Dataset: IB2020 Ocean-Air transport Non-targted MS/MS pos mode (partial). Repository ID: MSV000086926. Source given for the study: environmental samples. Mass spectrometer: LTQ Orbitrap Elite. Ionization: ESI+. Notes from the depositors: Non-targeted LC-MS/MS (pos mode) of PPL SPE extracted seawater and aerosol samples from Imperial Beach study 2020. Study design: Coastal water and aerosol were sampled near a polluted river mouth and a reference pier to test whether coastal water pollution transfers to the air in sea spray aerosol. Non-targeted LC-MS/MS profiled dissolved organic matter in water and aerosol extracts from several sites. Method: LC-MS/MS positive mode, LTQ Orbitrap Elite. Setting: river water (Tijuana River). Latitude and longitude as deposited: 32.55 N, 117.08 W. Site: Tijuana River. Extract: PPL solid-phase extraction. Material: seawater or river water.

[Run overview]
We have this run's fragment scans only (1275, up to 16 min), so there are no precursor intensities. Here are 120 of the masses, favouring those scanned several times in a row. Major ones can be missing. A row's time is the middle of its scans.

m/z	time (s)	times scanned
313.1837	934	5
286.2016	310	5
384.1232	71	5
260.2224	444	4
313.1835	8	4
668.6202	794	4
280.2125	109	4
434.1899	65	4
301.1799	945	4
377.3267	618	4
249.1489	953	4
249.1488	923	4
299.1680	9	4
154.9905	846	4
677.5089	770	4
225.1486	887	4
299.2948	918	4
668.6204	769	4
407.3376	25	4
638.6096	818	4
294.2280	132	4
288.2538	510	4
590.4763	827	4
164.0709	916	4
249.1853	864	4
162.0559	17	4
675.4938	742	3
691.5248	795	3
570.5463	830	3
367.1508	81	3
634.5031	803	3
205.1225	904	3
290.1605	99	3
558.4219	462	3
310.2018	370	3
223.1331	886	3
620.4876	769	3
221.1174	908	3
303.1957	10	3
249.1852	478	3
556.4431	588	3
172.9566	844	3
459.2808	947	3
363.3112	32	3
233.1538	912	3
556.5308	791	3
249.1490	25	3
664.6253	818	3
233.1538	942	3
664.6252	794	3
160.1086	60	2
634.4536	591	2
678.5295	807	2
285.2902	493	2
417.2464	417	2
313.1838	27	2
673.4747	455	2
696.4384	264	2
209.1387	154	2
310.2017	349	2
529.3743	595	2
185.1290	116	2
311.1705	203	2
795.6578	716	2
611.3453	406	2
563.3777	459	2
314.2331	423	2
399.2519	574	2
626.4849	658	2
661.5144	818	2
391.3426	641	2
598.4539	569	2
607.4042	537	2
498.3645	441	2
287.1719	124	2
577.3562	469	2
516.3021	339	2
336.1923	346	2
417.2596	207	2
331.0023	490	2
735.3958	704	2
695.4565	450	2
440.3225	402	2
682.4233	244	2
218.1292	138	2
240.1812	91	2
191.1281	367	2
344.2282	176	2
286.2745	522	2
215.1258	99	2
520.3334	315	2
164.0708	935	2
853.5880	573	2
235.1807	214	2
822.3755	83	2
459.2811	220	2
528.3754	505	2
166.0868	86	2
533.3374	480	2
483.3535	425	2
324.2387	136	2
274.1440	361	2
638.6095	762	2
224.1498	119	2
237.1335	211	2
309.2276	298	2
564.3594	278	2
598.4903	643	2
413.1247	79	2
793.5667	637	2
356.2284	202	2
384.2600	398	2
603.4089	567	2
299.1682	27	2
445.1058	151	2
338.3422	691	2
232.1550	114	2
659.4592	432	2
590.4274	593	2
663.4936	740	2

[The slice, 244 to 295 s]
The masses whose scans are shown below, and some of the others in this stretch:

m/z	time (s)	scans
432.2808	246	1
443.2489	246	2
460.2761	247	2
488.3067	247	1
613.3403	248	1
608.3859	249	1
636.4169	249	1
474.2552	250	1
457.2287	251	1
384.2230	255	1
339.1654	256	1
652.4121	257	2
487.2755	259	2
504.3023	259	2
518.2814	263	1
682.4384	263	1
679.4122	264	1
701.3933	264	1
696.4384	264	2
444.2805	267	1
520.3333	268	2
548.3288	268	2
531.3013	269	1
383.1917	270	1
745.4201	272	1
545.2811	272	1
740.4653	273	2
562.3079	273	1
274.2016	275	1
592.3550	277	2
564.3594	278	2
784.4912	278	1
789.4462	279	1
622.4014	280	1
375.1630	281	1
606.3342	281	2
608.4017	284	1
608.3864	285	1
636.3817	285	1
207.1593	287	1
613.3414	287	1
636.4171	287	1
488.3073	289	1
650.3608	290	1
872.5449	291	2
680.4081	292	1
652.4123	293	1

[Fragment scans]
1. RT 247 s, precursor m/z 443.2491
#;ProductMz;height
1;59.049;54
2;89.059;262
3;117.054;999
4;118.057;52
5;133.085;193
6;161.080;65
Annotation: C19H39O11+; most likely C19H38O11 as [M+H]+. No structure assigned. (p = 0.99). Class: Carboxylic acids and derivatives.
Structure candidates for C19H38O11 [M+H]+, most likely first:
- COC(=O)COCCOCCOCCOCCOCCOCCOCCOCCO, p=0.43
- O=C(O)CCOCCOCCOCCOCCOCCOCCOCCOCCO, p=0.10
- other, p=0.47
Peaks:
- m/z 161.080 C7H13O4+
- m/z 133.085 C6H13O3+
- m/z 117.054 C5H9O3+
- m/z 89.059 C4H9O2+
- m/z 59.049 C3H7O+

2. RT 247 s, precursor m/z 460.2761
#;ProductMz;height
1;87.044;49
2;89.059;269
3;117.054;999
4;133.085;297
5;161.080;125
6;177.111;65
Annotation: Elutes with scan 1, and the two masses fit one molecule, C19H38O11, as [M+H]+ there and [M+NH4]+ here. [M+NH4]+ of C19H38O11, probably COC(=O)COCCOCCOCCOCCOCCOCCOCCOCCO. (p = 0.74). Class: Carboxylic acids and derivatives.
Structure candidates for C19H38O11 [M+NH4]+, most likely first:
- COC(=O)COCCOCCOCCOCCOCCOCCOCCOCCO, p=0.74
- O=C(O)CCOCCOCCOCCOCCOCCOCCOCCOCCO, p=0.05
- other, p=0.21
Peaks:
- m/z 177.111 C8H17O4+ (*CCOCCOCCOCCO)
- m/z 161.080 C7H13O4+
- m/z 133.085 C6H13O3+ (*CCOCCOCCO)
- m/z 117.054 C5H9O3+
- m/z 89.059 C4H9O2+ (*CCOCCO)
- m/z 87.044 C4H7O2+

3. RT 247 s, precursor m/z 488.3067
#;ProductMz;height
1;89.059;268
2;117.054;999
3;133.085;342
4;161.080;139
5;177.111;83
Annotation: C21H46NO11+; most likely C21H42O11 as [M+NH4]+. No structure assigned. (p = 1.00). Class: Carboxylic acids and derivatives.
Structure candidates for C21H42O11 [M+NH4]+, most likely first:
- CCOCCOCCOCCOCCOCCOCCOCCOCCOCC(=O)OC, p=0.40
- CCOC(=O)CCOCCOCCOCCOCCOCCOCCOCCOCCO, p=0.25
- other, p=0.35
Peaks:
- m/z 177.111 C8H17O4+
- m/z 161.080 C7H13O4+
- m/z 133.085 C6H13O3+
- m/z 117.054 C5H9O3+
- m/z 89.059 C4H9O2+

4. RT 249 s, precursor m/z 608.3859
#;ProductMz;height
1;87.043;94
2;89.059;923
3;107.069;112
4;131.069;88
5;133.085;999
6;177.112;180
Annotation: C26H54O14, seen as [M+NH4]+; assigned to HO-PEG13-OH, OCCOCCOCCOCCOCCOCCOCCOCCOCCOCCOCCOCCOCCO. (p = 0.95). Class: Organooxygen compounds.
Structure candidates for C26H54O14 [M+NH4]+, most likely first:
- HO-PEG13-OH, OCCOCCOCCOCCOCCOCCOCCOCCOCCOCCOCCOCCOCCO, p=0.95
- other, p=0.05
Peaks:
- m/z 177.112 C8H17O4+ (*CCOCCOCCOCCO)
- m/z 133.085 C6H13O3+ (*CCOCCOCCO)
- m/z 131.069 C6H11O3+
- m/z 107.069 C4H11O3+ (*OCCOCCO)
- m/z 89.059 C4H9O2+ (*CCOCCO)
- m/z 87.043 C4H7O2+

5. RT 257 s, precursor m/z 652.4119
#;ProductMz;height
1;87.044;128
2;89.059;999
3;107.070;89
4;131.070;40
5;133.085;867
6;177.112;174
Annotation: Formula C28H58O15, ion [M+NH4]+. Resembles HO-PEG14-OH (OCCOCCOCCOCCOCCOCCOCCOCCOCCOCCOCCOCCOCCOCCO) but not peak for peak; possibly an isomer.
Peaks:
- m/z 177.112 C8H17O4+
- m/z 133.085 C6H13O3+
- m/z 131.070 C6H11O3+
- m/z 89.059 C4H9O2+
- m/z 87.044 C4H7O2+

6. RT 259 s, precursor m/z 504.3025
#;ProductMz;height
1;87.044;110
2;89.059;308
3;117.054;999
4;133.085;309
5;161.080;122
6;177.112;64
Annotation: [M+NH4]+ of C21H42O12, probably COC(=O)COCCOCCOCCOCCOCCOCCOCCOCCOCCO. (p = 0.79). Class: Carboxylic acids and derivatives.
Structure candidates for C21H42O12 [M+NH4]+, most likely first:
- COC(=O)COCCOCCOCCOCCOCCOCCOCCOCCOCCO, p=0.79
- other, p=0.21
Peaks:
- m/z 177.112 C8H17O4+ (*CCOCCOCCOCCO)
- m/z 161.080 C7H13O4+
- m/z 133.085 C6H13O3+ (*CCOCCOCCO)
- m/z 117.054 C5H9O3+
- m/z 89.059 C4H9O2+ (*CCOCCO)
- m/z 87.044 C4H7O2+

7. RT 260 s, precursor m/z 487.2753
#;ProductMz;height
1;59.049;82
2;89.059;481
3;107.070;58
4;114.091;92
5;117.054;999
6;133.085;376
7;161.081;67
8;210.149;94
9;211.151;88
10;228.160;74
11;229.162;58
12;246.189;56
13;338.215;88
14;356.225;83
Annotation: Appears at about the same time as scan 6, and the two masses fit one molecule, C21H42O12, as [M+NH4]+ there and [M+H]+ here. The ion is then C21H43O12+.
Peaks:
- m/z 161.081 C7H13O4+
- m/z 133.085 C6H13O3+
- m/z 117.054 C5H9O3+
- m/z 107.070 C4H11O3+
- m/z 89.059 C4H9O2+
- m/z 59.049 C3H7O+

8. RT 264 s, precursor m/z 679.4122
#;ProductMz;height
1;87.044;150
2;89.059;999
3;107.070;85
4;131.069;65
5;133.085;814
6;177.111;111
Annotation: [M+H]+ of C30H62O16, probably HO-PEG15-OH, OCCOCCOCCOCCOCCOCCOCCOCCOCCOCCOCCOCCOCCOCCOCCO. (p = 0.86). Class: Organooxygen compounds.
Structure candidates for C30H62O16 [M+H]+, most likely first:
- HO-PEG15-OH, OCCOCCOCCOCCOCCOCCOCCOCCOCCOCCOCCOCCOCCOCCOCCO, p=0.86
- other, p=0.14
Peaks:
- m/z 177.111 C8H17O4+ (*CCOCCOCCOCCO)
- m/z 133.085 C6H13O3+ (*CCOCCOCCO)
- m/z 131.069 C6H11O3+
- m/z 107.070 C4H11O3+ (*OCCOCCO)
- m/z 89.059 C4H9O2+ (*CCOCCO)
- m/z 87.044 C4H7O2+

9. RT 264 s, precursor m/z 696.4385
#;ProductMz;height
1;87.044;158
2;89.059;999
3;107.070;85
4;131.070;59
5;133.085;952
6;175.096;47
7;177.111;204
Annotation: Appears at about the same time as scan 8, and together they fit one molecule, C30H62O16, as [M+H]+ there and [M+NH4]+ here. [M+NH4]+ of C30H62O16, probably HO-PEG15-OH, OCCOCCOCCOCCOCCOCCOCCOCCOCCOCCOCCOCCOCCOCCOCCO. (p = 0.88). Class: Organooxygen compounds.
Structure candidates for C30H62O16 [M+NH4]+, most likely first:
- HO-PEG15-OH, OCCOCCOCCOCCOCCOCCOCCOCCOCCOCCOCCOCCOCCOCCOCCO, p=0.88
- other, p=0.12
Peaks:
- m/z 177.111 C8H17O4+ (*CCOCCOCCOCCO)
- m/z 175.096 C8H15O4+
- m/z 133.085 C6H13O3+ (*CCOCCOCCO)
- m/z 131.070 C6H11O3+
- m/z 107.070 C4H11O3+ (*OCCOCCO)
- m/z 89.059 C4H9O2+ (*CCOCCO)
- m/z 87.044 C4H7O2+

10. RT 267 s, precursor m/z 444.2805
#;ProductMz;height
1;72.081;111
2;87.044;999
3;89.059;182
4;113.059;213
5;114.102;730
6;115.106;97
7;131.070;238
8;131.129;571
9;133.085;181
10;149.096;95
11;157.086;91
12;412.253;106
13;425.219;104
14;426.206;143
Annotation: C19H42NO10+; most likely C19H38O10 as [M+NH4]+. No structure assigned. A better scan would help confirm this. (p = 0.89).
Structure candidates for C19H38O10 [M+NH4]+, most likely first:
- CCOC(=O)CCOCCOCCOCCOCCOCCOCCOCCO, p=0.29
- CCOCCOCCOCCOCCOCCOCCOCCOCC(=O)OC, p=0.18
- other, p=0.53
Peaks:
- m/z 412.253 C18H38NO9+ loss of CH4O
- m/z 157.086 C8H13O3+
- m/z 149.096 C10H13O+
- m/z 133.085 C6H13O3+
- m/z 131.070 C6H11O3+
- m/z 113.059 C6H9O2+
- m/z 89.059 C4H9O2+
- m/z 87.044 C4H7O2+

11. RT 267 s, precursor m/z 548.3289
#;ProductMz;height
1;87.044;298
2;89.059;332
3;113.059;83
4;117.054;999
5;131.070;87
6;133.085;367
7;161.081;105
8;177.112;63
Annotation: [M+NH4]+ of C23H46O13, probably COC(=O)COCCOCCOCCOCCOCCOCCOCCOCCOCCOCCO. (p = 0.72). Class: Carboxylic acids and derivatives.
Structure candidates for C23H46O13 [M+NH4]+, most likely first:
- COC(=O)COCCOCCOCCOCCOCCOCCOCCOCCOCCOCCO, p=0.72
- O=C(O)CCOCCOCCOCCOCCOCCOCCOCCOCCOCCOCCO, p=0.04
- other, p=0.24
Peaks:
- m/z 177.112 C8H17O4+ (*CCOCCOCCOCCO)
- m/z 161.081 C7H13O4+
- m/z 133.085 C6H13O3+ (*CCOCCOCCO)
- m/z 131.070 C6H11O3+
- m/z 117.054 C5H9O3+
- m/z 113.059 C6H9O2+
- m/z 89.059 C4H9O2+ (*CCOCCO)
- m/z 87.044 C4H7O2+

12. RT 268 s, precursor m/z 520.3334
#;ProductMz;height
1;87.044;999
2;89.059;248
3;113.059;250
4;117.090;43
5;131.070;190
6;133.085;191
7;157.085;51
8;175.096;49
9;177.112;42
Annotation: [M+NH4]+ of C22H46O12, probably undecaethylene glycol, OCCOCCOCCOCCOCCOCCOCCOCCOCCOCCOCCO. (p = 0.71). Class: Organooxygen compounds.
Structure candidates for C22H46O12 [M+NH4]+, most likely first:
- undecaethylene glycol, OCCOCCOCCOCCOCCOCCOCCOCCOCCOCCOCCO, p=0.71
- other, p=0.29
Peaks:
- m/z 177.112 C8H17O4+ (*CCOCCOCCOCCO)
- m/z 175.096 C8H15O4+
- m/z 157.085 C8H13O3+
- m/z 133.085 C6H13O3+ (*CCOCCOCCO)
- m/z 131.070 C6H11O3+
- m/z 117.090 C6H13O2+
- m/z 113.059 C6H9O2+
- m/z 89.059 C4H9O2+ (*CCOCCO)
- m/z 87.044 C4H7O2+

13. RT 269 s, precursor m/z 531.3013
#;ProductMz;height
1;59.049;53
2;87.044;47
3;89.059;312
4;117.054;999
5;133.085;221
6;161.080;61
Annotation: Comes out with scan 11, and the two masses fit one molecule, C23H46O13, as [M+NH4]+ there and [M+H]+ here. That would make the ion C23H47O13+.
Peaks:
- m/z 161.080 C7H13O4+
- m/z 133.085 C6H13O3+
- m/z 117.054 C5H9O3+
- m/z 89.059 C4H9O2+
- m/z 87.044 C4H7O2+
- m/z 59.049 C3H7O+

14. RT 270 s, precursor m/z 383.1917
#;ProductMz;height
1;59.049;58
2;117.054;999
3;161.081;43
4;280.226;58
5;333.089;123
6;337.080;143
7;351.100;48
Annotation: C16H31O10+; most likely C16H30O10 as [M+H]+. No structure assigned. A better scan would help confirm this. (p = 0.89).
Peaks:
- m/z 161.081 C7H13O4+
- m/z 117.054 C5H9O3+
- m/z 59.049 C3H7O+

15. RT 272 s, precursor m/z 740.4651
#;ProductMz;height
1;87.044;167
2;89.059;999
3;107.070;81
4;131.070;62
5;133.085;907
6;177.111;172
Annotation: [M+NH4]+ of C32H66O17, probably HO-PEG16-OH, OCCOCCOCCOCCOCCOCCOCCOCCOCCOCCOCCOCCOCCOCCOCCOCCO. (p = 0.84). Class: Organooxygen compounds.
Structure candidates for C32H66O17 [M+NH4]+, most likely first:
- HO-PEG16-OH, OCCOCCOCCOCCOCCOCCOCCOCCOCCOCCOCCOCCOCCOCCOCCOCCO, p=0.84
- other, p=0.16
Peaks:
- m/z 177.111 C8H17O4+ (*CCOCCOCCOCCO)
- m/z 133.085 C6H13O3+ (*CCOCCOCCO)
- m/z 131.070 C6H11O3+
- m/z 107.070 C4H11O3+ (*OCCOCCO)
- m/z 89.059 C4H9O2+ (*CCOCCO)
- m/z 87.044 C4H7O2+

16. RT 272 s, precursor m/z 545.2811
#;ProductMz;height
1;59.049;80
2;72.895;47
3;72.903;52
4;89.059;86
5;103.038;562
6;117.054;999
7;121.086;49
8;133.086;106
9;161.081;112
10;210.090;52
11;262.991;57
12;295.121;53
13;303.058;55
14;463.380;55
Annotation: [M+H]+ of C23H44O14; best candidate, uncertain: COC(=O)COCCOCCOCCOCCOCCOCCOCCOCCOCCOCC(=O)O. (p = 0.61). Class: Carboxylic acids and derivatives.
Structure candidates for C23H44O14 [M+H]+, most likely first:
- COC(=O)COCCOCCOCCOCCOCCOCCOCCOCCOCCOCC(=O)O, p=0.61
- other, p=0.39
Peaks:
- m/z 161.081 C7H13O4+
- m/z 133.086 C6H13O3+
- m/z 121.086 C5H13O3+
- m/z 117.054 C5H9O3+
- m/z 103.038 C4H7O3+
- m/z 89.059 C4H9O2+
- m/z 59.049 C3H7O+

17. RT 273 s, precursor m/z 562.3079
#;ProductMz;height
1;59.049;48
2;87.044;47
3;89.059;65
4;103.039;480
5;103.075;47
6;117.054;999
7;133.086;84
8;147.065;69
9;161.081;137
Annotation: Appears at about the same time as scan 16, and the two masses fit one molecule, C23H44O14, as [M+H]+ there and [M+NH4]+ here. [M+NH4]+ of C23H44O14; best candidate, uncertain: COC(=O)COCCOCCOCCOCCOCCOCCOCCOCCOCCOCC(=O)O. (p = 0.63). Class: Carboxylic acids and derivatives.
Structure candidates for C23H44O14 [M+NH4]+, most likely first:
- COC(=O)COCCOCCOCCOCCOCCOCCOCCOCCOCCOCC(=O)O, p=0.63
- other, p=0.37
Peaks:
- m/z 161.081 C7H13O4+
- m/z 147.065 C6H11O4+
- m/z 133.086 C6H13O3+
- m/z 117.054 C5H9O3+
- m/z 103.075 C5H11O2+
- m/z 103.039 C4H7O3+
- m/z 89.059 C4H9O2+
- m/z 87.044 C4H7O2+
- m/z 59.049 C3H7O+

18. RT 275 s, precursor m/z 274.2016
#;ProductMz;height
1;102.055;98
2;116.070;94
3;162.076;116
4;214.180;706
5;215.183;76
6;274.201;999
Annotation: Ion formula C14H28NO4+; adduct and structure open. (p = 1.00). Class: Carboxylic acids and derivatives.
Peaks:
- m/z 274.201 precursor
- m/z 214.180 C12H24NO2+ loss of C2H4O2
- m/z 162.076 C6H12NO4+ loss of C8H16
- m/z 116.070 C5H10NO2+ loss of C9H18O2
- m/z 102.055 C4H8NO2+ loss of C10H20O2

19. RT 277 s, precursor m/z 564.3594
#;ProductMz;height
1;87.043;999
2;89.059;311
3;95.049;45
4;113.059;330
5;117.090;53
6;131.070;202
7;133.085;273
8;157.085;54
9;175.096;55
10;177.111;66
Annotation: [M+NH4]+ of C24H50O13, probably dodecaethylene glycol, OCCOCCOCCOCCOCCOCCOCCOCCOCCOCCOCCOCCO. (p = 0.86). Class: Organooxygen compounds.
Structure candidates for C24H50O13 [M+NH4]+, most likely first:
- dodecaethylene glycol, OCCOCCOCCOCCOCCOCCOCCOCCOCCOCCOCCOCCO, p=0.86
- other, p=0.14
Peaks:
- m/z 177.111 C8H17O4+ (*CCOCCOCCOCCO)
- m/z 175.096 C8H15O4+
- m/z 157.085 C8H13O3+
- m/z 133.085 C6H13O3+ (*CCOCCOCCO)
- m/z 131.070 C6H11O3+
- m/z 117.090 C6H13O2+
- m/z 113.059 C6H9O2+
- m/z 95.049 C6H7O+
- m/z 89.059 C4H9O2+ (*CCOCCO)
- m/z 87.043 C4H7O2+

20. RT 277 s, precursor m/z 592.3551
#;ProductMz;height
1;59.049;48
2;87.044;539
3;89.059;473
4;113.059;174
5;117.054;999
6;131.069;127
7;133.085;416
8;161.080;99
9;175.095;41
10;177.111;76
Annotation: [M+NH4]+ of C25H50O14, probably COC(=O)COCCOCCOCCOCCOCCOCCOCCOCCOCCOCCOCCO. (p = 0.72).
Structure candidates for C25H50O14 [M+NH4]+, most likely first:
- COC(=O)COCCOCCOCCOCCOCCOCCOCCOCCOCCOCCOCCO, p=0.72
- other, p=0.28
Peaks:
- m/z 177.111 C8H17O4+ (*CCOCCOCCOCCO)
- m/z 161.080 C7H13O4+
- m/z 133.085 C6H13O3+ (*CCOCCOCCO)
- m/z 131.069 C6H11O3+
- m/z 117.054 C5H9O3+
- m/z 113.059 C6H9O2+
- m/z 89.059 C4H9O2+ (*CCOCCO)
- m/z 87.044 C4H7O2+
- m/z 59.049 C3H7O+

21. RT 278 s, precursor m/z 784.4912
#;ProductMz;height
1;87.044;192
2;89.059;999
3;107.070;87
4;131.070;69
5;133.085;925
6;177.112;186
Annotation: [M+NH4]+ of C34H70O18, probably HO-PEG17-OH, OCCOCCOCCOCCOCCOCCOCCOCCOCCOCCOCCOCCOCCOCCOCCOCCOCCO. (p = 0.87). Class: Organooxygen compounds.
Structure candidates for C34H70O18 [M+NH4]+, most likely first:
- HO-PEG17-OH, OCCOCCOCCOCCOCCOCCOCCOCCOCCOCCOCCOCCOCCOCCOCCOCCOCCO, p=0.87
- other, p=0.13
Peaks:
- m/z 177.112 C8H17O4+ (*CCOCCOCCOCCO)
- m/z 133.085 C6H13O3+ (*CCOCCOCCO)
- m/z 131.070 C6H11O3+
- m/z 107.070 C4H11O3+ (*OCCOCCO)
- m/z 89.059 C4H9O2+ (*CCOCCO)
- m/z 87.044 C4H7O2+

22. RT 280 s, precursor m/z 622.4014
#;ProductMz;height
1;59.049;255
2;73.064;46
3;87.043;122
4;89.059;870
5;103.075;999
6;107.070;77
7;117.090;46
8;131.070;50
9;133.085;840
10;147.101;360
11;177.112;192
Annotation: [M+NH4]+ of C27H56O14; best candidate, uncertain: COCCOCCOCCOCCOCCOCCOCCOCCOCCOCCOCCOCCOCCO. (p = 0.65). Class: Organooxygen compounds.
Structure candidates for C27H56O14 [M+NH4]+, most likely first:
- COCCOCCOCCOCCOCCOCCOCCOCCOCCOCCOCCOCCOCCO, p=0.65
- other, p=0.35
Peaks:
- m/z 177.112 C8H17O4+
- m/z 147.101 C7H15O3+
- m/z 133.085 C6H13O3+
- m/z 131.070 C6H11O3+
- m/z 117.090 C6H13O2+
- m/z 107.070 C4H11O3+
- m/z 103.075 C5H11O2+
- m/z 89.059 C4H9O2+
- m/z 87.043 C4H7O2+
- m/z 73.064 C4H9O+
- m/z 59.049 C3H7O+

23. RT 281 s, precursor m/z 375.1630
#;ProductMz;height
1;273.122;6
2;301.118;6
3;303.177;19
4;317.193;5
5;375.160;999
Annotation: C15H28NaO9+; most likely C15H28O9 as [M+Na]+. No structure assigned. (p = 0.87). Class: Carboxylic acids and derivatives. This ion alone may not settle the call.
Peaks:
- m/z 375.160 precursor
- m/z 303.177 C13H28NaO6+ loss of C2O3

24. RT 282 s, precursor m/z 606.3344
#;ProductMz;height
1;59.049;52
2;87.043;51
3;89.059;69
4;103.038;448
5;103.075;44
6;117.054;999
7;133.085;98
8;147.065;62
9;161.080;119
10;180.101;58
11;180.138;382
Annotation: Ion formula C25H52NO15+; adduct and structure open. (p = 1.00).
Peaks:
- m/z 180.138 C11H18NO+
- m/z 180.101 C10H14NO2+
- m/z 161.080 C7H13O4+
- m/z 147.065 C6H11O4+
- m/z 133.085 C6H13O3+
- m/z 117.054 C5H9O3+
- m/z 103.075 C5H11O2+
- m/z 103.038 C4H7O3+
- m/z 89.059 C4H9O2+
- m/z 87.043 C4H7O2+
- m/z 59.049 C3H7O+

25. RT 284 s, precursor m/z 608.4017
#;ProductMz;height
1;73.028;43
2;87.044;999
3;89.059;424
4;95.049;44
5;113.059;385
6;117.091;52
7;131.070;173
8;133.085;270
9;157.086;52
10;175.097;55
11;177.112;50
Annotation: Fragments with one fitting formula: 157.086 C8H13O3+, 133.085 C6H13O3+, 131.070 C6H11O3+, 117.091 C6H13O2+, 113.059 C6H9O2+, 89.059 C4H9O2+, 87.044 C4H7O2+.

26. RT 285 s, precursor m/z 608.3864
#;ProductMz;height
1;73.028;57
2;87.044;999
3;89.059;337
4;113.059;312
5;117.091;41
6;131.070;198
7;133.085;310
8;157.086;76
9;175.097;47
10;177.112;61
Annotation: [M+NH4]+ of C26H54O14, probably HO-PEG13-OH, OCCOCCOCCOCCOCCOCCOCCOCCOCCOCCOCCOCCOCCO. (p = 0.78). Class: Organooxygen compounds.
Structure candidates for C26H54O14 [M+NH4]+, most likely first:
- HO-PEG13-OH, OCCOCCOCCOCCOCCOCCOCCOCCOCCOCCOCCOCCOCCO, p=0.78
- other, p=0.22
Peaks:
- m/z 177.112 C8H17O4+ (*CCOCCOCCOCCO)
- m/z 157.086 C8H13O3+
- m/z 133.085 C6H13O3+ (*CCOCCOCCO)
- m/z 131.070 C6H11O3+
- m/z 117.091 C6H13O2+
- m/z 113.059 C6H9O2+
- m/z 89.059 C4H9O2+ (*CCOCCO)
- m/z 87.044 C4H7O2+
- m/z 73.028 C3H5O2+

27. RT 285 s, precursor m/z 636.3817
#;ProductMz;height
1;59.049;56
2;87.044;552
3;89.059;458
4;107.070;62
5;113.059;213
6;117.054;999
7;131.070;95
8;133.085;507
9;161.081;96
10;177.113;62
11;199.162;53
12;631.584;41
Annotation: [M+NH4]+ of C27H54O15, probably COC(=O)COCCOCCOCCOCCOCCOCCOCCOCCOCCOCCOCCOCCO. (p = 0.71). Class: Carboxylic acids and derivatives.
Structure candidates for C27H54O15 [M+NH4]+, most likely first:
- COC(=O)COCCOCCOCCOCCOCCOCCOCCOCCOCCOCCOCCOCCO, p=0.71
- O=C(O)CCOCCOCCOCCOCCOCCOCCOCCOCCOCCOCCOCCOCCO, p=0.06
- other, p=0.23
Peaks:
- m/z 161.081 C7H13O4+
- m/z 133.085 C6H13O3+ (*CCOCCOCCO)
- m/z 131.070 C6H11O3+
- m/z 117.054 C5H9O3+
- m/z 113.059 C6H9O2+
- m/z 107.070 C4H11O3+
- m/z 89.059 C4H9O2+ (*CCOCCO)
- m/z 87.044 C4H7O2+
- m/z 59.049 C3H7O+

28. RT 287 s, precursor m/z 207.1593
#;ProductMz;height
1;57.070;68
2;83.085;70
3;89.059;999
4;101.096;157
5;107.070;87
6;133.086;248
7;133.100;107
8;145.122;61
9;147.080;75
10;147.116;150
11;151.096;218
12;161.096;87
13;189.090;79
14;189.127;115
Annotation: [M+H]+ of C10H22O4; best candidate, uncertain: Triethylene glycol monobutyl ether, CCCCOCCOCCOCCO. (p = 0.64).
Structure candidates for C10H22O4 [M+H]+, most likely first:
- Triethylene glycol monobutyl ether, CCCCOCCOCCOCCO, p=0.64
- other, p=0.36
Peaks:
- m/z 151.096 C6H15O4+ loss of C4H8
- m/z 145.122 C8H17O2+ loss of C2H6O2
- m/z 133.086 C6H13O3+ loss of C4H10O
- m/z 107.070 C4H11O3+ loss of C6H12O
- m/z 101.096 C6H13O+ loss of C4H10O3
- m/z 89.059 C4H9O2+ loss of C6H14O2
- m/z 83.085 C6H11+
- m/z 57.070 C4H9+ loss of C6H14O4

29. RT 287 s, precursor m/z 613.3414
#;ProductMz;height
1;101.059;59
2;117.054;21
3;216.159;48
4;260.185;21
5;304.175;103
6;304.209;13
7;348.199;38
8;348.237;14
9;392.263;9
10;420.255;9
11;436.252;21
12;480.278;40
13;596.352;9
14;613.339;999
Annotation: Elutes with scan 26, and together they fit one molecule, C26H54O14, as [M+NH4]+ there and [M+Na]+ here. So this ion is probably C26H54NaO14+.

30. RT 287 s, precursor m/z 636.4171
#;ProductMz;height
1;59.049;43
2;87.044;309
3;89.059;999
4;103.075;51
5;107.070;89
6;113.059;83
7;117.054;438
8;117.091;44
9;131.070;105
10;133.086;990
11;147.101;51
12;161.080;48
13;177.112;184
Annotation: Best ion formula, uncertain: C28H62NO14+. This spectrum alone may not be enough to confirm it. (p = 0.66).
Peaks:
- m/z 177.112 C8H17O4+
- m/z 161.080 C7H13O4+
- m/z 147.101 C7H15O3+
- m/z 133.086 C6H13O3+
- m/z 131.070 C6H11O3+
- m/z 117.091 C6H13O2+
- m/z 117.054 C5H9O3+
- m/z 113.059 C6H9O2+
- m/z 107.070 C4H11O3+
- m/z 103.075 C5H11O2+
- m/z 89.059 C4H9O2+
- m/z 87.044 C4H7O2+
- m/z 59.049 C3H7O+

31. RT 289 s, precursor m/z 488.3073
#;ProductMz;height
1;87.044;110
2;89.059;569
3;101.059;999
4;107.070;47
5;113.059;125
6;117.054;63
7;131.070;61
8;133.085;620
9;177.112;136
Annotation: C21H46NO11+; most likely C21H42O11 as [M+NH4]+. No structure assigned. (p = 0.97).
Peaks:
- m/z 177.112 C8H17O4+
- m/z 133.085 C6H13O3+
- m/z 131.070 C6H11O3+
- m/z 117.054 C5H9O3+
- m/z 113.059 C6H9O2+
- m/z 107.070 C4H11O3+
- m/z 101.059 C5H9O2+
- m/z 89.059 C4H9O2+
- m/z 87.044 C4H7O2+

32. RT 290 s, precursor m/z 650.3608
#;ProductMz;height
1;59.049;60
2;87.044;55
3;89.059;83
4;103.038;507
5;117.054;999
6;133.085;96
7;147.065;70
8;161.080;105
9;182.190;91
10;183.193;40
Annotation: [M+NH4]+ of C27H52O16, probably COC(=O)COCCOCCOCCOCCOCCOCCOCCOCCOCCOCCOCCOCC(=O)O. (p = 0.70). Class: Carboxylic acids and derivatives.
Structure candidates for C27H52O16 [M+NH4]+, most likely first:
- COC(=O)COCCOCCOCCOCCOCCOCCOCCOCCOCCOCCOCCOCC(=O)O, p=0.70
- other, p=0.30
Peaks:
- m/z 182.190 C12H24N+
- m/z 161.080 C7H13O4+ (*CCOCCOCC(=O)OC)
- m/z 147.065 C6H11O4+
- m/z 133.085 C6H13O3+
- m/z 117.054 C5H9O3+ (*CCOCC(=O)OC)
- m/z 103.038 C4H7O3+
- m/z 89.059 C4H9O2+
- m/z 87.044 C4H7O2+
- m/z 59.049 C3H7O+

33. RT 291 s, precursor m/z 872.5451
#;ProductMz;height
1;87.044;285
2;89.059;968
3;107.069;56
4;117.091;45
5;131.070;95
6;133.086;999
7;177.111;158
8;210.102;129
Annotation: [M+NH4]+ of C38H78O20, probably OCCOCCOCCOCCOCCOCCOCCOCCOCCOCCOCCOCCOCCOCCOCCOCCOCCOCCOCCO. (p = 0.72).
Structure candidates for C38H78O20 [M+NH4]+, most likely first:
- OCCOCCOCCOCCOCCOCCOCCOCCOCCOCCOCCOCCOCCOCCOCCOCCOCCOCCOCCO, p=0.72
- other, p=0.28
Peaks:
- m/z 177.111 C8H17O4+ (*CCOCCOCCOCCO)
- m/z 133.086 C6H13O3+ (*CCOCCOCCO)
- m/z 131.070 C6H11O3+
- m/z 117.091 C6H13O2+
- m/z 107.069 C4H11O3+ (*OCCOCCO)
- m/z 89.059 C4H9O2+ (*CCOCCO)
- m/z 87.044 C4H7O2+

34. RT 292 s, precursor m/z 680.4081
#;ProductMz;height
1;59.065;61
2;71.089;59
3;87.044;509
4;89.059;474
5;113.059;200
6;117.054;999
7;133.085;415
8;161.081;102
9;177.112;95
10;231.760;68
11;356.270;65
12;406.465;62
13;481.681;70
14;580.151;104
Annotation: [M+NH4]+ of C29H58O16; best candidate, uncertain: COC(=O)COCCOCCOCCOCCOCCOCCOCCOCCOCCOCCOCCOCCOCCO. (p = 0.65). Class: Carboxylic acids and derivatives.
Structure candidates for C29H58O16 [M+NH4]+, most likely first:
- COC(=O)COCCOCCOCCOCCOCCOCCOCCOCCOCCOCCOCCOCCOCCO, p=0.65
- O=C(O)CCOCCOCCOCCOCCOCCOCCOCCOCCOCCOCCOCCOCCOCCO, p=0.03
- other, p=0.32
Peaks:
- m/z 177.112 C8H17O4+
- m/z 161.081 C7H13O4+
- m/z 133.085 C6H13O3+
- m/z 117.054 C5H9O3+
- m/z 113.059 C6H9O2+
- m/z 89.059 C4H9O2+
- m/z 87.044 C4H7O2+

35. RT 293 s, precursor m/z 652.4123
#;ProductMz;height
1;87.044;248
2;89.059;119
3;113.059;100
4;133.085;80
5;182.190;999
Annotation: Best ion formula, uncertain: C28H62NO15+. (p = 0.64).
Peaks:
- m/z 182.190 C12H24N+
- m/z 133.085 C6H13O3+
- m/z 113.059 C6H9O2+
- m/z 89.059 C4H9O2+
- m/z 87.044 C4H7O2+

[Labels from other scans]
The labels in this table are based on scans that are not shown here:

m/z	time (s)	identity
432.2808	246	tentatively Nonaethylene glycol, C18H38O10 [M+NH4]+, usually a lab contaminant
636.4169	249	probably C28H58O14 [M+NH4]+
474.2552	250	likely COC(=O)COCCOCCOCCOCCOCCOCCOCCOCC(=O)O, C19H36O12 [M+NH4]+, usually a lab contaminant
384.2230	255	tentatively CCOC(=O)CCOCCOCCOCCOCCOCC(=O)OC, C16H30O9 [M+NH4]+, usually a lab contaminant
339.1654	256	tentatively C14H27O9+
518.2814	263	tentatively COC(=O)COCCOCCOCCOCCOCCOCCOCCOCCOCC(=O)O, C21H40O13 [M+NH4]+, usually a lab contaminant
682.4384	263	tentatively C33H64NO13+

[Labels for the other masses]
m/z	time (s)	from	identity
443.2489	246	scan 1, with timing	probably [M+H]+ of the molecule that gives 460.2761 (likely COC(=O)COCCOCCOCCOCCOCCOCCOCCOCCO), usually a lab contaminant
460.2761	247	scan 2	likely COC(=O)COCCOCCOCCOCCOCCOCCOCCOCCO, C19H38O11 [M+NH4]+, usually a lab contaminant
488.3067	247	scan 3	probably C21H42O11 [M+NH4]+
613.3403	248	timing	probably [M+Na]+ of the molecule that gives 608.3859 (HO-PEG13-OH), usually a lab contaminant
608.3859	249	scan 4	HO-PEG13-OH, C26H54O14 [M+NH4]+, usually a lab contaminant
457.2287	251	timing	probably [M+H]+ of the molecule that gives 474.2552 (likely COC(=O)COCCOCCOCCOCCOCCOCCOCCOCC(=O)O), usually a lab contaminant
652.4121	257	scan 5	tentatively HO-PEG14-OH or an isomer, C28H58O15 [M+NH4]+, usually a lab contaminant
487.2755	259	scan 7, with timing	probably [M+H]+ of the molecule that gives 504.3023 (likely COC(=O)COCCOCCOCCOCCOCCOCCOCCOCCOCCO), usually a lab contaminant
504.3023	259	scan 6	likely COC(=O)COCCOCCOCCOCCOCCOCCOCCOCCOCCO, C21H42O12 [M+NH4]+, usually a lab contaminant
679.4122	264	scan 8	likely HO-PEG15-OH, C30H62O16 [M+H]+, usually a lab contaminant
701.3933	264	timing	probably [M+Na]+ of the molecule that gives 679.4122 (likely HO-PEG15-OH), usually a lab contaminant
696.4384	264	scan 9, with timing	probably [M+NH4]+ of the molecule that gives 679.4122 (likely HO-PEG15-OH), usually a lab contaminant
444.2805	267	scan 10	probably C19H38O10 [M+NH4]+
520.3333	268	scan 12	likely undecaethylene glycol, C22H46O12 [M+NH4]+, usually a lab contaminant
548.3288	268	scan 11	likely COC(=O)COCCOCCOCCOCCOCCOCCOCCOCCOCCOCCO, C23H46O13 [M+NH4]+, usually a lab contaminant
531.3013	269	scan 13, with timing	probably [M+H]+ of the molecule that gives 548.3288 (likely COC(=O)COCCOCCOCCOCCOCCOCCOCCOCCOCCOCCO), usually a lab contaminant
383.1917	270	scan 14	probably C16H30O10 [M+H]+
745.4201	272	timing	probably [M+Na]+ of the molecule that gives 740.4653 (likely HO-PEG16-OH), usually a lab contaminant
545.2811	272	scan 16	tentatively COC(=O)COCCOCCOCCOCCOCCOCCOCCOCCOCCOCC(=O)O, C23H44O14 [M+H]+, usually a lab contaminant
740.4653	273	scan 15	likely HO-PEG16-OH, C32H66O17 [M+NH4]+, usually a lab contaminant
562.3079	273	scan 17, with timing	probably [M+NH4]+ of the molecule that gives 545.2811 (tentatively COC(=O)COCCOCCOCCOCCOCCOCCOCCOCCOCCOCC(=O)O), usually a lab contaminant
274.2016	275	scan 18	C14H28NO4+
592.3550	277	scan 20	likely COC(=O)COCCOCCOCCOCCOCCOCCOCCOCCOCCOCCOCCO, C25H50O14 [M+NH4]+, usually a lab contaminant
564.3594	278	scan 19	likely dodecaethylene glycol, C24H50O13 [M+NH4]+, usually a lab contaminant
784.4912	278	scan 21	likely HO-PEG17-OH, C34H70O18 [M+NH4]+, usually a lab contaminant
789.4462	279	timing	probably [M+Na]+ of the molecule that gives 784.4912 (likely HO-PEG17-OH), usually a lab contaminant
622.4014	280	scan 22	tentatively COCCOCCOCCOCCOCCOCCOCCOCCOCCOCCOCCOCCOCCO, C27H56O14 [M+NH4]+, usually a lab contaminant
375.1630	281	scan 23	probably C15H28O9 [M+Na]+
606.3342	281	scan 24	C25H52NO15+, in a PEG-type series, so probably a contaminant
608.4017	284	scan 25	unlabelled
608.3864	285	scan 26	likely HO-PEG13-OH, C26H54O14 [M+NH4]+, usually a lab contaminant
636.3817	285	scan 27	likely COC(=O)COCCOCCOCCOCCOCCOCCOCCOCCOCCOCCOCCOCCO, C27H54O15 [M+NH4]+, usually a lab contaminant
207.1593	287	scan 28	tentatively Triethylene glycol monobutyl ether, C10H22O4 [M+H]+, usually a lab contaminant
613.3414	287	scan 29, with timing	probably [M+Na]+ of the molecule that gives 608.3864 (likely HO-PEG13-OH), usually a lab contaminant
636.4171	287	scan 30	tentatively C28H62NO14+
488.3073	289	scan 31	probably C21H42O11 [M+NH4]+
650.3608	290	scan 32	likely COC(=O)COCCOCCOCCOCCOCCOCCOCCOCCOCCOCCOCCOCC(=O)O, C27H52O16 [M+NH4]+, usually a lab contaminant
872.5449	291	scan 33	likely OCCOCCOCCOCCOCCOCCOCCOCCOCCOCCOCCOCCOCCOCCOCCOCCOCCOCCOCCO, C38H78O20 [M+NH4]+, usually a lab contaminant
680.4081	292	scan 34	tentatively COC(=O)COCCOCCOCCOCCOCCOCCOCCOCCOCCOCCOCCOCCOCCO, C29H58O16 [M+NH4]+, usually a lab contaminant
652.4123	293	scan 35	tentatively C28H62NO15+, in a PEG-type series, so probably a contaminant

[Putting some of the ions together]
- At 247 s, 2 masses probably come from one molecule, likely COC(=O)COCCOCCOCCOCCOCCOCCOCCOCCO (C19H38O11), usually a lab contaminant: 460.2761 [M+NH4]+ and 443.2489 [M+H]+.
- At 249 s, 2 masses probably come from one molecule, HO-PEG13-OH (C26H54O14), usually a lab contaminant: 608.3859 [M+NH4]+ and 613.3403 [M+Na]+.
- At 250 s, 2 masses probably come from one molecule, likely COC(=O)COCCOCCOCCOCCOCCOCCOCCOCC(=O)O (C19H36O12), usually a lab contaminant: 474.2552 [M+NH4]+ and 457.2287 [M+H]+.
- At 259 s, 2 masses probably come from one molecule, likely COC(=O)COCCOCCOCCOCCOCCOCCOCCOCCOCCO (C21H42O12), usually a lab contaminant: 504.3023 [M+NH4]+ and 487.2755 [M+H]+.
- At 264 s, 3 masses probably come from one molecule, likely HO-PEG15-OH (C30H62O16), usually a lab contaminant: 679.4122 [M+H]+, 701.3933 [M+Na]+ and 696.4384 [M+NH4]+.
- At 268 s, 2 masses probably come from one molecule, likely COC(=O)COCCOCCOCCOCCOCCOCCOCCOCCOCCOCCO (C23H46O13), usually a lab contaminant: 548.3288 [M+NH4]+ and 531.3013 [M+H]+.
- At 272 s, 2 masses probably come from one molecule, tentatively COC(=O)COCCOCCOCCOCCOCCOCCOCCOCCOCCOCC(=O)O (C23H44O14), usually a lab contaminant: 545.2811 [M+H]+ and 562.3079 [M+NH4]+.
- At 273 s, 2 masses probably come from one molecule, likely HO-PEG16-OH (C32H66O17), usually a lab contaminant: 740.4653 [M+NH4]+ and 745.4201 [M+Na]+.
- At 278 s, 2 masses probably come from one molecule, likely HO-PEG17-OH (C34H70O18), usually a lab contaminant: 784.4912 [M+NH4]+ and 789.4462 [M+Na]+.
- At 285 s, 2 masses probably come from one molecule, likely HO-PEG13-OH (C26H54O14), usually a lab contaminant: 608.3864 [M+NH4]+ and 613.3414 [M+Na]+.